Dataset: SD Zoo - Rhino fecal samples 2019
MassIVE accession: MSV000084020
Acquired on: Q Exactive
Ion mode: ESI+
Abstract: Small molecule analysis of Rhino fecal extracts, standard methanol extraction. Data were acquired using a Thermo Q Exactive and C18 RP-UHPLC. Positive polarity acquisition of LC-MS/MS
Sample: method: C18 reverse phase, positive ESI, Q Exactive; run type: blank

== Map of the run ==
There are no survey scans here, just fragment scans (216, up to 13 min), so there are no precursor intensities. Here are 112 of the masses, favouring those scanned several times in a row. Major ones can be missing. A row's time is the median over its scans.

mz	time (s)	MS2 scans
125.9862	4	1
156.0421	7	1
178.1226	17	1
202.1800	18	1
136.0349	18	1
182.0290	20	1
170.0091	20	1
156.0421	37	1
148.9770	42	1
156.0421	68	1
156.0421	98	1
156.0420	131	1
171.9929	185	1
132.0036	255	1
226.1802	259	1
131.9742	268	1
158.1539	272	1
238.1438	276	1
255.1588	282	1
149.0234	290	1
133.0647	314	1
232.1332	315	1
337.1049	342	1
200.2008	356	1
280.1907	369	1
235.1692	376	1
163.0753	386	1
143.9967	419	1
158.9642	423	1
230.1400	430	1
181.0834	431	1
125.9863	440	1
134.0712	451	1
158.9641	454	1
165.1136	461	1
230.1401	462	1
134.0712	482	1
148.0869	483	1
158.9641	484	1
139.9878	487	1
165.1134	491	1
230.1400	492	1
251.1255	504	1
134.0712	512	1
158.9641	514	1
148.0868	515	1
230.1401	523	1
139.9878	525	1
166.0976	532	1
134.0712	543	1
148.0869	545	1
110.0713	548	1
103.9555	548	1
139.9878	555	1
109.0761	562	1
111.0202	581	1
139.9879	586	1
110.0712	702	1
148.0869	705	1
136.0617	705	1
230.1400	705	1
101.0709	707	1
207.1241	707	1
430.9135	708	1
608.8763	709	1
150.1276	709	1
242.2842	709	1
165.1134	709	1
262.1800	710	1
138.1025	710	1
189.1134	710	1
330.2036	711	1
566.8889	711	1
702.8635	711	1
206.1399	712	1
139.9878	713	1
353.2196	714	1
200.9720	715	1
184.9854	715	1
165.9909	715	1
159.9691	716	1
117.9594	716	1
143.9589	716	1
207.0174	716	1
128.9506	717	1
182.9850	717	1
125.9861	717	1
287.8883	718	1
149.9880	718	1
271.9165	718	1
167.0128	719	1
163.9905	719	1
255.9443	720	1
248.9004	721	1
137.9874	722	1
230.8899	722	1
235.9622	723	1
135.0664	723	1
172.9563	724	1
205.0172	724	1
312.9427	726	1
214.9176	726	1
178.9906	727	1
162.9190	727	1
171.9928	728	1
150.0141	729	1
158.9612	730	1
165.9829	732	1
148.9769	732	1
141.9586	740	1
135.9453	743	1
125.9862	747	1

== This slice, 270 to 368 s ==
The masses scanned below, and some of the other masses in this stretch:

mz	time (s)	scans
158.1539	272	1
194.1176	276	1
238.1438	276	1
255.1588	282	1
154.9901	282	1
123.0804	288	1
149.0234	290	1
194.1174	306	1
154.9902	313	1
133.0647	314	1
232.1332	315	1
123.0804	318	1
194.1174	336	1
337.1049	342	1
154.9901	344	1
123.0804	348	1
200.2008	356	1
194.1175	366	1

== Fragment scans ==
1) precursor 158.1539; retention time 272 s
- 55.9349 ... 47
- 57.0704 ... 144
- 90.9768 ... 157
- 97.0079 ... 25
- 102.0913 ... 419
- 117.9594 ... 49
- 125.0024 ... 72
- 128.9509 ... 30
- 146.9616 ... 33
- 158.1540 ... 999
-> Ion C9H20NO+, likely [M+H]+ of C9H19NO; structure open. This scan alone may not settle the call.
Structure candidates for C9H19NO [M+H]+, most likely first:
- 3-methyl-N-(2-methylpropyl)butanamide, CC(C)CNC(=O)CC(C)C, p=0.05
- N-(2-methylpropyl)pentanamide, CCCCC(=O)NCC(C)C, p=0.05
- N,N-dibutylformamide, CCCCN(C=O)CCCC, p=0.04
- none of these, p=0.86
Fragment ions:
- m/z 57.0704 C4H9+
- m/z 102.0913 C5H12NO+
- m/z 158.1540 precursor

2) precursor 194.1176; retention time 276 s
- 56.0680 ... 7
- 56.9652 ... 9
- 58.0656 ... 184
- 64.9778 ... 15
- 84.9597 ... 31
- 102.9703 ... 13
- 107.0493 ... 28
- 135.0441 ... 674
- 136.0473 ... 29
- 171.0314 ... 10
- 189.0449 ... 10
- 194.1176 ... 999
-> [M]+ of C11H16NO2; best candidate, uncertain: (4-carboxyphenyl)methyl-trimethylazanium, C[N+](C)(C)Cc1ccc(C(=O)O)cc1.
Structure candidates for C11H16NO2 [M]+, most likely first:
- (4-carboxyphenyl)methyl-trimethylazanium, C[N+](C)(C)Cc1ccc(C(=O)O)cc1, p=0.57
- (3-carboxyphenyl)methyl-trimethylazanium, C[N+](C)(C)Cc1cccc(C(=O)O)c1, p=0.06
- none of these, p=0.37
Fragment ions:
- m/z 58.0656 C3H8N+
- m/z 107.0493 C7H7O+
- m/z 135.0441 C8H7O2+
- m/z 194.1176 precursor

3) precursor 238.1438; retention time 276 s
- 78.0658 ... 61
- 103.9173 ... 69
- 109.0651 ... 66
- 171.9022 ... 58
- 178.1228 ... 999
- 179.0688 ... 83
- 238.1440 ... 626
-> Best ion formula, uncertain: C13H20NO3+.
Fragment ions:
- m/z 109.0651 C7H9O+
- m/z 178.1228 C11H16NO+
- m/z 238.1440 precursor

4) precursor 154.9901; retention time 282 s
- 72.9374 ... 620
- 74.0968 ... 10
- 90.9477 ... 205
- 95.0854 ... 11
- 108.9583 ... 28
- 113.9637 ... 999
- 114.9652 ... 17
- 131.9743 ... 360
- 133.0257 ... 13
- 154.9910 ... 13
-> Likely inorganic or metal-containing ion.

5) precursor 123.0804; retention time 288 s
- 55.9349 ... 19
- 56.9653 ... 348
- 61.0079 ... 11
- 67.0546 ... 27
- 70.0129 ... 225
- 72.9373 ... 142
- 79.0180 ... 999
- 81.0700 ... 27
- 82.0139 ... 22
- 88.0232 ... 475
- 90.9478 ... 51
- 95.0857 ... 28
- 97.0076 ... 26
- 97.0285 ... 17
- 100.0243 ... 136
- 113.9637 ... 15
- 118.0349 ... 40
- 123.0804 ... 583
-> Ion C8H11O+, likely [M+H]+ of C8H10O; structure open.

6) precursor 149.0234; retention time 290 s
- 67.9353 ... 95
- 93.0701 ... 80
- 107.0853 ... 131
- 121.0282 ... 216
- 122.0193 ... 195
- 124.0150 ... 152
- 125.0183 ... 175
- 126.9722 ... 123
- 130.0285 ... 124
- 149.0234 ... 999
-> Best ion formula, uncertain: C8H5O3+.

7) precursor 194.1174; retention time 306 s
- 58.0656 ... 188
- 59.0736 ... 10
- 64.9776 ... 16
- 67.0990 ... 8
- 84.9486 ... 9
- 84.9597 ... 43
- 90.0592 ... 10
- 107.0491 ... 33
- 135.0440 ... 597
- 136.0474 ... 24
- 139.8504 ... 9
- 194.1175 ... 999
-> [M]+ of C11H16NO2; best candidate, uncertain: (4-carboxyphenyl)methyl-trimethylazanium, C[N+](C)(C)Cc1ccc(C(=O)O)cc1.
Structure candidates for C11H16NO2 [M]+, most likely first:
- (4-carboxyphenyl)methyl-trimethylazanium, C[N+](C)(C)Cc1ccc(C(=O)O)cc1, p=0.57
- (3-carboxyphenyl)methyl-trimethylazanium, C[N+](C)(C)Cc1cccc(C(=O)O)c1, p=0.06
- none of these, p=0.37
Fragment ions:
- m/z 58.0656 C3H8N+
- m/z 107.0491 C7H7O+
- m/z 135.0440 C8H7O2+
- m/z 194.1175 precursor

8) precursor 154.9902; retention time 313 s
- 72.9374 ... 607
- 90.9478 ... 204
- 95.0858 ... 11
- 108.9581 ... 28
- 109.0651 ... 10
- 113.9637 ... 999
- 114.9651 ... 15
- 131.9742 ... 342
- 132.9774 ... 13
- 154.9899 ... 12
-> Likely inorganic or metal-containing ion.

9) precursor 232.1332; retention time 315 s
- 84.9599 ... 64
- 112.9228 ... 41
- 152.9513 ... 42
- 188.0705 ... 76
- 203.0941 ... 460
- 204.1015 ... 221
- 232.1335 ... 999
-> Likely 7-Diethylamino-4-methylcoumarin, CCN(CC)c1ccc2c(C)cc(=O)oc2c1 (C14H17NO2, [M+H]+).
Structure candidates for C14H17NO2 [M+H]+, most likely first:
- 7-Diethylamino-4-methylcoumarin, CCN(CC)c1ccc2c(C)cc(=O)oc2c1, p=0.85
- none of these, p=0.15
Fragment ions:
- m/z 188.0705 C11H10NO2+
- m/z 203.0941 C12H13NO2+•
- m/z 204.1015 C12H14NO2+
- m/z 232.1335 precursor

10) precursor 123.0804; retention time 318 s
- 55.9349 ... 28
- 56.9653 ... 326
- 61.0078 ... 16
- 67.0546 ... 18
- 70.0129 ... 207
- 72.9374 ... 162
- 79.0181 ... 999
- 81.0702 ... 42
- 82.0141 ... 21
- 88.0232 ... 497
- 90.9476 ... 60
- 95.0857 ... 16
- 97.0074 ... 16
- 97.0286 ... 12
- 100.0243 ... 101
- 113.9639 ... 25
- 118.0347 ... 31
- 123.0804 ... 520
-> Ion C8H11O+, likely [M+H]+ of C8H10O; structure open.

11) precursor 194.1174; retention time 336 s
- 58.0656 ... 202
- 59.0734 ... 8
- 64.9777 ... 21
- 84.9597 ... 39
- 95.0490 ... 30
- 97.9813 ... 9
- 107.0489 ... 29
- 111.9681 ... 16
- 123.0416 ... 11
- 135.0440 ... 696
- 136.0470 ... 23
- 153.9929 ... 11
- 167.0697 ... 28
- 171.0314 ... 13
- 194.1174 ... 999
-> [M]+ of C11H16NO2; best candidate, uncertain: (4-carboxyphenyl)methyl-trimethylazanium, C[N+](C)(C)Cc1ccc(C(=O)O)cc1.
Structure candidates for C11H16NO2 [M]+, most likely first:
- (4-carboxyphenyl)methyl-trimethylazanium, C[N+](C)(C)Cc1ccc(C(=O)O)cc1, p=0.57
- (3-carboxyphenyl)methyl-trimethylazanium, C[N+](C)(C)Cc1cccc(C(=O)O)c1, p=0.06
- none of these, p=0.37
Fragment ions:
- m/z 58.0656 C3H8N+
- m/z 95.0490 C6H7O+
- m/z 107.0489 C7H7O+
- m/z 135.0440 C8H7O2+
- m/z 194.1174 precursor

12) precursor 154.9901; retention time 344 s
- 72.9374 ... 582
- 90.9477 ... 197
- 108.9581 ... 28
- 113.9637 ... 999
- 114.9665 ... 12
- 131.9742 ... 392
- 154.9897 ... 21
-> Likely inorganic or metal-containing ion.

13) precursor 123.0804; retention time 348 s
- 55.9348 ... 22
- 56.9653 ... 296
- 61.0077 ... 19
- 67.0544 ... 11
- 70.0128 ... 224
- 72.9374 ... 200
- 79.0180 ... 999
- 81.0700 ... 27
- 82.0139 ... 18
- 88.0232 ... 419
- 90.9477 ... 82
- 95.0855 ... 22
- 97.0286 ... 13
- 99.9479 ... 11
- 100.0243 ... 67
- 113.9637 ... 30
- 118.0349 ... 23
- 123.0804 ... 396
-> Ion C8H11O+, likely [M+H]+ of C8H10O; structure open.

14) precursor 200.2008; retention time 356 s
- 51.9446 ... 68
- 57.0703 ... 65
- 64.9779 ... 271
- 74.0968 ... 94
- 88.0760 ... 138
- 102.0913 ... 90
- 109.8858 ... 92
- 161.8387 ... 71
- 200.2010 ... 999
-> Ion C12H26NO+, likely [M+H]+ of C12H25NO; structure open.

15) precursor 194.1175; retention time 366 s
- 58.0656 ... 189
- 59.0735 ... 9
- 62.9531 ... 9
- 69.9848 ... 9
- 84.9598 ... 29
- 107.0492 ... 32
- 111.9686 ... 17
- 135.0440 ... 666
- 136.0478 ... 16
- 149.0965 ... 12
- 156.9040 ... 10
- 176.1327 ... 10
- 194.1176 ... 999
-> [M]+ of C11H16NO2; best candidate, uncertain: (4-carboxyphenyl)methyl-trimethylazanium, C[N+](C)(C)Cc1ccc(C(=O)O)cc1.
Structure candidates for C11H16NO2 [M]+, most likely first:
- (4-carboxyphenyl)methyl-trimethylazanium, C[N+](C)(C)Cc1ccc(C(=O)O)cc1, p=0.58
- (3-carboxyphenyl)methyl-trimethylazanium, C[N+](C)(C)Cc1cccc(C(=O)O)c1, p=0.06
- none of these, p=0.36
Fragment ions:
- m/z 58.0656 C3H8N+
- m/z 107.0492 C7H7O+
- m/z 135.0440 C8H7O2+
- m/z 194.1176 precursor

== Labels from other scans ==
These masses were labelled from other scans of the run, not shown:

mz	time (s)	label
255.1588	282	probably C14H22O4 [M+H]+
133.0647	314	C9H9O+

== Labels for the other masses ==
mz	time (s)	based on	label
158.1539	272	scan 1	probably C9H19NO [M+H]+
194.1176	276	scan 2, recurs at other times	tentatively (4-carboxyphenyl)methyl-trimethylazanium, C11H16NO2 [M]+, usually a lab contaminant (perhaps background, or a peak's tail)
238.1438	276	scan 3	tentatively C13H20NO3+
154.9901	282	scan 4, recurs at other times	probably an inorganic or metal-containing ion (perhaps background, or a peak's tail)
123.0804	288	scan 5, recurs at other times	probably C8H10O [M+H]+ (perhaps background, or a peak's tail)
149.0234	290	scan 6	tentatively C8H5O3+
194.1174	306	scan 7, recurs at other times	tentatively (4-carboxyphenyl)methyl-trimethylazanium, C11H16NO2 [M]+, usually a lab contaminant (perhaps background, or a peak's tail)
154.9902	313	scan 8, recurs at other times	probably an inorganic or metal-containing ion (perhaps background, or a peak's tail)
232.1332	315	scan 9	likely 7-Diethylamino-4-methylcoumarin, C14H17NO2 [M+H]+, usually a lab contaminant
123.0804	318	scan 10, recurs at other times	probably C8H10O [M+H]+ (perhaps background, or a peak's tail)
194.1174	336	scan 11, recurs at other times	tentatively (4-carboxyphenyl)methyl-trimethylazanium, C11H16NO2 [M]+, usually a lab contaminant (perhaps background, or a peak's tail)
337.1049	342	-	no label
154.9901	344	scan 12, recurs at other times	probably an inorganic or metal-containing ion (perhaps background, or a peak's tail)
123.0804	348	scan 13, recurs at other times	probably C8H10O [M+H]+ (perhaps background, or a peak's tail)
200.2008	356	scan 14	probably C12H25NO [M+H]+
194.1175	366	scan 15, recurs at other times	tentatively (4-carboxyphenyl)methyl-trimethylazanium, C11H16NO2 [M]+, usually a lab contaminant (perhaps background, or a peak's tail)